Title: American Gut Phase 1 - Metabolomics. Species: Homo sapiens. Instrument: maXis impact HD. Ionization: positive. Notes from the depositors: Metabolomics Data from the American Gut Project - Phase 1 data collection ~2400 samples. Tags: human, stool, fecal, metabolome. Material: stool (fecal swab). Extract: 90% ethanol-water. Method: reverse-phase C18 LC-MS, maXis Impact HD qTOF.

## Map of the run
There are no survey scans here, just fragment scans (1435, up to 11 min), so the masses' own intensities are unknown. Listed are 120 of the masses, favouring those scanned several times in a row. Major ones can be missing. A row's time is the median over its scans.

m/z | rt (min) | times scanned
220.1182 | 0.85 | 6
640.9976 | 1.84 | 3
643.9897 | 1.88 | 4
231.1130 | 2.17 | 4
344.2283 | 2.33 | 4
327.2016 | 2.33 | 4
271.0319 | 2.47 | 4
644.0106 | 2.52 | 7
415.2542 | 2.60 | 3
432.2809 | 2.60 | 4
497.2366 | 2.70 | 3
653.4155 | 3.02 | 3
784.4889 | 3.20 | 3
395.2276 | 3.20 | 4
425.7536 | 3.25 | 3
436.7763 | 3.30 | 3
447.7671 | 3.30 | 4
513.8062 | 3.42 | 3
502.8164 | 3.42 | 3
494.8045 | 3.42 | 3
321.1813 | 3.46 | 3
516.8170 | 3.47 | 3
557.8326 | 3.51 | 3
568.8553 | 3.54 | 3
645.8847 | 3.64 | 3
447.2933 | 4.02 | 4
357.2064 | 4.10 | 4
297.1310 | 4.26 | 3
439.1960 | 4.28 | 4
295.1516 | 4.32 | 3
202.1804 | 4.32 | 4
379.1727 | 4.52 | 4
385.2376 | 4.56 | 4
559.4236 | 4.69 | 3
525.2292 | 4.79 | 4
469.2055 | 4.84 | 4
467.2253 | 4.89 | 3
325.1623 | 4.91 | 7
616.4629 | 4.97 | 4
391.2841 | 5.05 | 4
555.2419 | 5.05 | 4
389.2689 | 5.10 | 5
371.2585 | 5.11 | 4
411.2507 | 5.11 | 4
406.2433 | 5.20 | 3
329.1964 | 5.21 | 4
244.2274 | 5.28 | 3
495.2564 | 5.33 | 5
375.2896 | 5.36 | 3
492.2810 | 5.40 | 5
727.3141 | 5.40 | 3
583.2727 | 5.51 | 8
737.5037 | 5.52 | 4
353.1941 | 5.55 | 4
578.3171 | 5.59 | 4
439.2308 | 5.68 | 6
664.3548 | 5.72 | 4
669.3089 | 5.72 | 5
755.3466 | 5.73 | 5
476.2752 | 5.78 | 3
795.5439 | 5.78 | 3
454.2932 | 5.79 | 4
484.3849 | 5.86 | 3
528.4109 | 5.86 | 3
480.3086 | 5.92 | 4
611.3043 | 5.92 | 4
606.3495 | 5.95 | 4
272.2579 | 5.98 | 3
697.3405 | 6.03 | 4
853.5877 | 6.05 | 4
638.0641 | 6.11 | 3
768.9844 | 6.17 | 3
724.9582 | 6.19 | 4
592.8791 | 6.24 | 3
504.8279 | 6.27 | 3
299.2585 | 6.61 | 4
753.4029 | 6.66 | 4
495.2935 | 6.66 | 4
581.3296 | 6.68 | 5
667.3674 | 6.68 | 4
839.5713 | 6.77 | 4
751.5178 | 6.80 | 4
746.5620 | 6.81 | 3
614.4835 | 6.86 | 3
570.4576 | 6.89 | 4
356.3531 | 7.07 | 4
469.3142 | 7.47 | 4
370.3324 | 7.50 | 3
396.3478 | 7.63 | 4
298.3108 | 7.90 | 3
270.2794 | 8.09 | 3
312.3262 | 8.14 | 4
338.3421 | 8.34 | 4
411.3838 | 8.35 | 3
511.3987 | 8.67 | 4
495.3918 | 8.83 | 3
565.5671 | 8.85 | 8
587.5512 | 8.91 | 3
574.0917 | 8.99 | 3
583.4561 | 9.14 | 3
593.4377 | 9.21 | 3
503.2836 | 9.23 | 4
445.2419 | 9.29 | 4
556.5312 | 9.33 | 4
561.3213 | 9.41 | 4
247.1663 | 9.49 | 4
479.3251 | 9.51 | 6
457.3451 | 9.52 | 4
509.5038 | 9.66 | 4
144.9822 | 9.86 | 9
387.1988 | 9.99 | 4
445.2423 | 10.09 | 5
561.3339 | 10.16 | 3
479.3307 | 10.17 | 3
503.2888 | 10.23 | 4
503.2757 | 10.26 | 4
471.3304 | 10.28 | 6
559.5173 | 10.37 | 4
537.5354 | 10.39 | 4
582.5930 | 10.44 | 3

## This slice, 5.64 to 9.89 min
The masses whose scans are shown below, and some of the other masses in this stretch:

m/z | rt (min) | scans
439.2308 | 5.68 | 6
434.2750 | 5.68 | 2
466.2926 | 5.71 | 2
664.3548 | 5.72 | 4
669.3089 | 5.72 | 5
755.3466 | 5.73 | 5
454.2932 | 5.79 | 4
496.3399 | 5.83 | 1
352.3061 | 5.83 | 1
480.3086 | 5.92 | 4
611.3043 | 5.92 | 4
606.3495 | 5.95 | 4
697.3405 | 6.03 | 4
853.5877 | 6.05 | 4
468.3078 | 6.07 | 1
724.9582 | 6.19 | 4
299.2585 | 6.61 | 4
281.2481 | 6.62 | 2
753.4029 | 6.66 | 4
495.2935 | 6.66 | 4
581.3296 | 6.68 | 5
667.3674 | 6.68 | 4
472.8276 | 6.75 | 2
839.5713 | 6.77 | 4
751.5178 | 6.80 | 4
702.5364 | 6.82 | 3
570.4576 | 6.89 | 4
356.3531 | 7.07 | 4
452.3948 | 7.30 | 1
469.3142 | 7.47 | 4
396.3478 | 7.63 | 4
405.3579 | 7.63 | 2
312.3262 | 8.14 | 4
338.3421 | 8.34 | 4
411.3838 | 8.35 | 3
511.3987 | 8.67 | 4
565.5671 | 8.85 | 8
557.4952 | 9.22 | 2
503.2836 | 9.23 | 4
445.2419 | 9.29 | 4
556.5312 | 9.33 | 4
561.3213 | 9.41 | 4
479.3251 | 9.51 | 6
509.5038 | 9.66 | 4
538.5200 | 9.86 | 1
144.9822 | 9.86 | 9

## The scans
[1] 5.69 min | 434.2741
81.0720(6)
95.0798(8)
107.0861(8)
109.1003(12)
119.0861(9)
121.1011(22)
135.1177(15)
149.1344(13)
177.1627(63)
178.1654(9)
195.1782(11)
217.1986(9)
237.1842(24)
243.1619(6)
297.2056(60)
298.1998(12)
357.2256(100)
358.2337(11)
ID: C21H40NO8+; most likely C21H36O8 as [M+NH4]+. No structure assigned. Confidence 0.95.
Fragment ions:
  357.2256 C19H33O6+ (C2H7NO2 lost)
  298.1998 C16H28NO4+
  297.2056 C17H29O4+
  237.1842 C15H25O2+
  177.1627 C13H21+
  121.1011 C9H13+
  119.0861 C9H11+
  109.1003 C8H13+
  107.0861 C8H11+
Chance of each structure for C21H36O8 [M+NH4]+:
  [7-acetyloxy-4,4-bis(3-acetyloxypropyl)heptyl] acetate, CC(=O)OCCCC(CCCOC(C)=O)(CCCOC(C)=O)CCCOC(C)=O (0.07)
  [(2S,3S,4R)-2,3,4-triacetyloxytridecyl] acetate, CCCCCCCCCC(OC(C)=O)C(OC(C)=O)C(COC(C)=O)OC(C)=O (0.05)
  something else (0.88)

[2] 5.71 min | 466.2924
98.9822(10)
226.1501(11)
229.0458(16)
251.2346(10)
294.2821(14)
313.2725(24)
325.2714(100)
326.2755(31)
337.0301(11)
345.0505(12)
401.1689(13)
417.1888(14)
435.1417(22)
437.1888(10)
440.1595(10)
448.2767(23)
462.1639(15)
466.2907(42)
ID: Level 3: LPE 17:1 | C22H44NO7P | [M+H]+.
Fragment ions:
  466.2907 C22H45NO7P+ (precursor)
  325.2714 C20H37O3+
  313.2725 C19H37O3+
  229.0458 C6H14O7P+

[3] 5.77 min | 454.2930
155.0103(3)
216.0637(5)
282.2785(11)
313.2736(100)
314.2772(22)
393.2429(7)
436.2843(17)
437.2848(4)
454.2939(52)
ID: LPE 16:0, C21H44NO7P, [M+H]+; lysophosphatidylethanolamine by its class-specific fragments.
Fragment ions:
  454.2939 C21H45NO7P+ (precursor)
  313.2736 C19H37O3+
  282.2785 C18H36NO+

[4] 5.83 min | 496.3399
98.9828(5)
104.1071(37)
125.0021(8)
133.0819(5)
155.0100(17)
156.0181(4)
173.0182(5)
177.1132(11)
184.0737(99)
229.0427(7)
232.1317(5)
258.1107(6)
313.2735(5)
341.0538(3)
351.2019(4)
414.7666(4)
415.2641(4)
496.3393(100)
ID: Lipid: LPC 16:0 (C24H50NO7P, [M+H]+).
Fragment ions:
  496.3393 C24H51NO7P+ (precursor)
  313.2735 C19H37O3+
  232.1317 C14H18NO2+
  184.0737 C5H15NO4P+
  155.0100 C3H8O5P+
  104.1071 C5H14NO+

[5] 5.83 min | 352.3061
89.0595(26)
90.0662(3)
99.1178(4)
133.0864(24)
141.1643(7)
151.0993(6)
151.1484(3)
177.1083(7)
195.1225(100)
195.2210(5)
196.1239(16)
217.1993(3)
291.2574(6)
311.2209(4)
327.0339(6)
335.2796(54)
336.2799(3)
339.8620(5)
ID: C18H42NO5+; most likely C18H38O5 as [M+NH4]+. No structure assigned. Confidence 0.96.
Fragment ions:
  335.2796 C18H39O5+ (NH3 lost)
  195.1225 C8H19O5+
  141.1643 C10H21+
Chance of each structure for C18H38O5 [M+NH4]+:
  2-[2-[2-(2-decoxyethoxy)ethoxy]ethoxy]ethanol, CCCCCCCCCCOCCOCCOCCOCCO (0.49)
  2-[2-[2-[2-(2-methylnonoxy)ethoxy]ethoxy]ethoxy]ethanol, CCCCCCCC(C)COCCOCCOCCOCCO (0.06)
  2-[2-[2-[2-(8-methylnonoxy)ethoxy]ethoxy]ethoxy]ethanol, CC(C)CCCCCCCOCCOCCOCCOCCO (0.06)
  2-[2-[2-[2-(2-propylheptoxy)ethoxy]ethoxy]ethoxy]ethanol, CCCCCC(CCC)COCCOCCOCCOCCO (0.04)
  something else (0.35)

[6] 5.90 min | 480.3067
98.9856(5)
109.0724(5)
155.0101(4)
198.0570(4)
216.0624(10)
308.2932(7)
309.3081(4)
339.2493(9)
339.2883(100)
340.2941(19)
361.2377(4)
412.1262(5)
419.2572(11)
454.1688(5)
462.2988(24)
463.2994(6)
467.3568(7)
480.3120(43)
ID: Fragments are those of a lysophosphatidylethanolamine. Mass fits LPE 18:1, C23H46NO7P, as [M+H]+.
Fragment ions:
  480.3120 C23H47NO7P+ (precursor)
  462.2988 C23H45NO6P+ (H2O lost)
  419.2572 C21H40O6P+ (C2H7NO lost)
  361.2377 C22H33O4+
  339.2883 C21H39O3+
  308.2932 C20H38NO+
  216.0624 C5H15NO6P+
  155.0101 C3H8O5P+

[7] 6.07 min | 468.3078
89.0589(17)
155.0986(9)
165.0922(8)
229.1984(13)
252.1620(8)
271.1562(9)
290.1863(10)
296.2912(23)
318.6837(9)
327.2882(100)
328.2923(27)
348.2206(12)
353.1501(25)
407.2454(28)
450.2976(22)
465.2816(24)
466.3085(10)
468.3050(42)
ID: lysophosphatidylethanolamine; LPE 17:0; C22H46NO7P; [M+H]+. Branching and the place of the chain on the backbone are not determined.
Fragment ions:
  468.3050 C22H47NO7P+ (precursor)
  450.2976 C22H45NO6P+ (H2O lost)
  327.2882 C20H39O3+
  290.1863 C14H29NO3P+
  89.0589 C4H9O2+

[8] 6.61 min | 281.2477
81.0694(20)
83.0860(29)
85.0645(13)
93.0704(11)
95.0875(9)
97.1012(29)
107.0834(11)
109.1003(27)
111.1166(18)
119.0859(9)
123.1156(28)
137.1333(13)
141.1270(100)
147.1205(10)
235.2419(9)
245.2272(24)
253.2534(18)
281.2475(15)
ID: Composition C18H33O2+; not identified further. Confidence 1.00.
Fragment ions:
  281.2475 C18H33O2+ (precursor)
  253.2534 C17H33O+ (CO lost)
  245.2272 C18H29+ (2 H2O lost)
  235.2419 C17H31+ (CH2O2 lost)
  141.1270 C9H17O+
  123.1156 C9H15+
  119.0859 C9H11+
  111.1166 C8H15+
  109.1003 C8H13+
  97.1012 C7H13+
  93.0704 C7H9+
  85.0645 C5H9O+
  83.0860 C6H11+
  81.0694 C6H9+

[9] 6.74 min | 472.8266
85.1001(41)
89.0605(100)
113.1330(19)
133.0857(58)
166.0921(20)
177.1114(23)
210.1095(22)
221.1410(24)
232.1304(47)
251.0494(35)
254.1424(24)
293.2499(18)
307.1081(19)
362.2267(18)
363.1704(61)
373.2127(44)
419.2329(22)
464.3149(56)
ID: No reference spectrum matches. Formula: undetermined. Fragments with one fitting formula: 113.1330 C8H17+, 89.0605 C4H9O2+, 85.1001 C6H13+. Commonly read as 89.0605 (polyethylene glycol unit), though other structures fit.

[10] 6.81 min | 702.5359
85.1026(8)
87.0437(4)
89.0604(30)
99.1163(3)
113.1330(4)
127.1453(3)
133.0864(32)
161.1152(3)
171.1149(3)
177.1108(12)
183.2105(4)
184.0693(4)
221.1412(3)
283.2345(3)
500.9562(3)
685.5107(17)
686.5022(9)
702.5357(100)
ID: Composition C35H76NO12+; not identified further. Confidence 0.98.
Fragment ions:
  702.5357 C35H76NO12+ (precursor)
  686.5022 C34H72NO12+ (CH4 lost)
  685.5107 C35H73O12+ (NH3 lost)
  183.2105 C13H27+
  177.1108 C8H17O4+
  133.0864 C6H13O3+
  113.1330 C8H17+
  99.1163 C7H15+
  89.0604 C4H9O2+
  87.0437 C4H7O2+

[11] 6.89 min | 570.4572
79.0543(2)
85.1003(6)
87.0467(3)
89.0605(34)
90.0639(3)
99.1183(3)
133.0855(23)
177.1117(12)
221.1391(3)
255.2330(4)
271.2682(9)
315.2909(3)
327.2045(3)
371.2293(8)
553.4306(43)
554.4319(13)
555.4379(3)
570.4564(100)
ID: C29H64NO9+; most likely C29H60O9 as [M+NH4]+. No structure assigned. Confidence 0.94.
Fragment ions:
  570.4564 C29H64NO9+ (precursor)
  553.4306 C29H61O9+ (NH3 lost)
  221.1391 C10H21O5+
  177.1117 C8H17O4+
  133.0855 C6H13O3+
  89.0605 C4H9O2+
  85.1003 C6H13+
  79.0543 C6H7+
Chance of each structure for C29H60O9 [M+NH4]+:
  CCCCCCCCCCCCCOCCOCCOCCOCCOCCOCCOCCOCCO (0.33)
  CC(C)CCCCCCCCCCOCCOCCOCCOCCOCCOCCOCCOCCO (0.07)
  something else (0.60)

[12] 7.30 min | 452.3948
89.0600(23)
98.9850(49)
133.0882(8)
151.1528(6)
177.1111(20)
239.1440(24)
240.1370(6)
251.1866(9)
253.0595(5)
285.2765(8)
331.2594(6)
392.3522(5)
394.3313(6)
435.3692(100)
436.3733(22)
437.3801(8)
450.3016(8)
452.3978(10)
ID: Composition C24H54NO6+; not identified further. Another ion of the same compound would help confirm this. Confidence 0.92.
Fragment ions:
  452.3978 C24H54NO6+ (precursor)
  435.3692 C24H51O6+ (NH3 lost)

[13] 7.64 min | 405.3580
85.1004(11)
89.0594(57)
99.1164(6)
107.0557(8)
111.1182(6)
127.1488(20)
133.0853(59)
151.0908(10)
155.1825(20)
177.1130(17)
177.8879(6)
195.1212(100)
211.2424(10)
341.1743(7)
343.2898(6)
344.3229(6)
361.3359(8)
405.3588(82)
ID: C23H49O5+; most likely C23H48O5 as [M+H]+. No structure assigned. Confidence 0.91. Class: Organooxygen compounds.
Fragment ions:
  405.3588 C23H49O5+ (precursor)
  211.2424 C15H31+
  195.1212 C8H19O5+
  127.1488 C9H19+
  99.1164 C7H15+
  85.1004 C6H13+
Chance of each structure for C23H48O5 [M+H]+:
  2-[2-[2-(2-pentadecoxyethoxy)ethoxy]ethoxy]ethanol, CCCCCCCCCCCCCCCOCCOCCOCCOCCO (0.53)
  CC(C)CCCC(C)CCCC(C)CCOCCOCCOCCOCCO (0.03)
  something else (0.44)

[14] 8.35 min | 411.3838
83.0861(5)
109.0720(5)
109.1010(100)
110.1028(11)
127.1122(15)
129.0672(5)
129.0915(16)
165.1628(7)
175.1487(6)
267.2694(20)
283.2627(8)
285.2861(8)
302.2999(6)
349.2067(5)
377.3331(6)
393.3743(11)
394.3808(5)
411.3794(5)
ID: Tentative composition C26H51O3+. Confidence 0.84.
Fragment ions:
  411.3794 C26H51O3+ (precursor)
  393.3743 C26H49O2+ (H2O lost)
  283.2627 C18H35O2+
  267.2694 C18H35O+
  175.1487 C13H19+
  165.1628 C12H21+
  129.0915 C7H13O2+
  127.1122 C8H15O+
  109.1010 C8H13+
  83.0861 C6H11+

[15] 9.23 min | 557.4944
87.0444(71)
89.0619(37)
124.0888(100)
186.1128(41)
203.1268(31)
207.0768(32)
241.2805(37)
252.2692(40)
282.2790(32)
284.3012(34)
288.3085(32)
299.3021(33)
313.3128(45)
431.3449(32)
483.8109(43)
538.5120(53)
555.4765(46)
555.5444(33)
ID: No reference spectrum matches. Formula: undetermined. Fragments with one fitting formula: 87.0444 C4H7O2+.

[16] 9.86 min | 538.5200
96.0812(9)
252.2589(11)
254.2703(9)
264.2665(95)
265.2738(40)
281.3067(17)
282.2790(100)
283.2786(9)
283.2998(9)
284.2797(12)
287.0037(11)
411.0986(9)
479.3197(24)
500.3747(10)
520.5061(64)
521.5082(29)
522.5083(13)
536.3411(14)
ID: Fragments are those of a ceramide. Mass fits Cer 18:1;O2/16:0, C34H67NO3, as [M+H]+.
Fragment ions:
  520.5061 C34H66NO2+ (H2O lost)
  283.2998 C19H39O+
  282.2790 C18H36NO+
  264.2665 C18H34N+
  96.0812 C6H10N+

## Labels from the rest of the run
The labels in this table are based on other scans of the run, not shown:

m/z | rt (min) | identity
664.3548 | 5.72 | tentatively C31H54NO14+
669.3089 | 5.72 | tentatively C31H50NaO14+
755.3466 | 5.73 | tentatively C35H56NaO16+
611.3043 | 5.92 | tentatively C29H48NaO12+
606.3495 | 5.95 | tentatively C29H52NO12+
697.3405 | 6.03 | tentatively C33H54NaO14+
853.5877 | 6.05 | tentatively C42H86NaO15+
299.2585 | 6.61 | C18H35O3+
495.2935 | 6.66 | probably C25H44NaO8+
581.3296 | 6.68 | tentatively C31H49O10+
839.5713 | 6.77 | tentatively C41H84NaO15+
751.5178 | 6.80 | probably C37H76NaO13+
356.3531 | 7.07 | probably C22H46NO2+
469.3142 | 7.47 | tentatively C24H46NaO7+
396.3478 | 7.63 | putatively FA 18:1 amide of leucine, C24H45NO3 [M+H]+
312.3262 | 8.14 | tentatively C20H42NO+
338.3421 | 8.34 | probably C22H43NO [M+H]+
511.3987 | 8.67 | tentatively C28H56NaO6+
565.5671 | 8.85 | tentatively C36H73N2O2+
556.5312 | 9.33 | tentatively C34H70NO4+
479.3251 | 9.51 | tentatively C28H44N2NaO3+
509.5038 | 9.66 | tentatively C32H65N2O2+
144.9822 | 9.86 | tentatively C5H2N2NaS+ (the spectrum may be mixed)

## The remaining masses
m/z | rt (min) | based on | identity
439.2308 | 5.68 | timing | probably [M+Na]+ of the molecule that gives 434.2750 (C21H36O8)
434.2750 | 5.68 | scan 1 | probably C21H36O8 [M+NH4]+
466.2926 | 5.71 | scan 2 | LPE 17:1, C22H44NO7P [M+H]+
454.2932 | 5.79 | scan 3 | LPE 16:0, C21H44NO7P [M+H]+
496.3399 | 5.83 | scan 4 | LPC 16:0, C24H50NO7P [M+H]+
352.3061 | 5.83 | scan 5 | probably C18H38O5 [M+NH4]+
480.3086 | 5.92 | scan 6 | LPE 18:1, C23H46NO7P [M+H]+
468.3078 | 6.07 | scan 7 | LPE 17:0, C22H46NO7P [M+H]+
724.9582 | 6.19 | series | probably a PEG-type polymer or detergent, in a series with steps of C2H4O
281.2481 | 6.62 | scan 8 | C18H33O2+
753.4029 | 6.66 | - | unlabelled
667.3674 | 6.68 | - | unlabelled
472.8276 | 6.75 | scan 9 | unlabelled
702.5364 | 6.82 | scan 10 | C35H76NO12+, in a PEG-type series, so probably a contaminant
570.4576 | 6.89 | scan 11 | probably C29H60O9 [M+NH4]+, in a PEG-type series, so probably a contaminant
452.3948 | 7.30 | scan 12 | probably C24H54NO6+
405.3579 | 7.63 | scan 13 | probably C23H48O5 [M+H]+
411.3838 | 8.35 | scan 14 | tentatively C26H51O3+
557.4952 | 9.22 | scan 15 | unlabelled
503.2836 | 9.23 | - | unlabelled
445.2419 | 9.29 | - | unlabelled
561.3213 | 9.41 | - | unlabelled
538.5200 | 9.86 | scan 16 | Cer 18:1;O2/16:0, C34H67NO3 [M+H]+

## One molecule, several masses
- At 5.68 min, 2 masses probably come from one molecule, C21H36O8: 434.2750 [M+NH4]+ and 439.2308 [M+Na]+.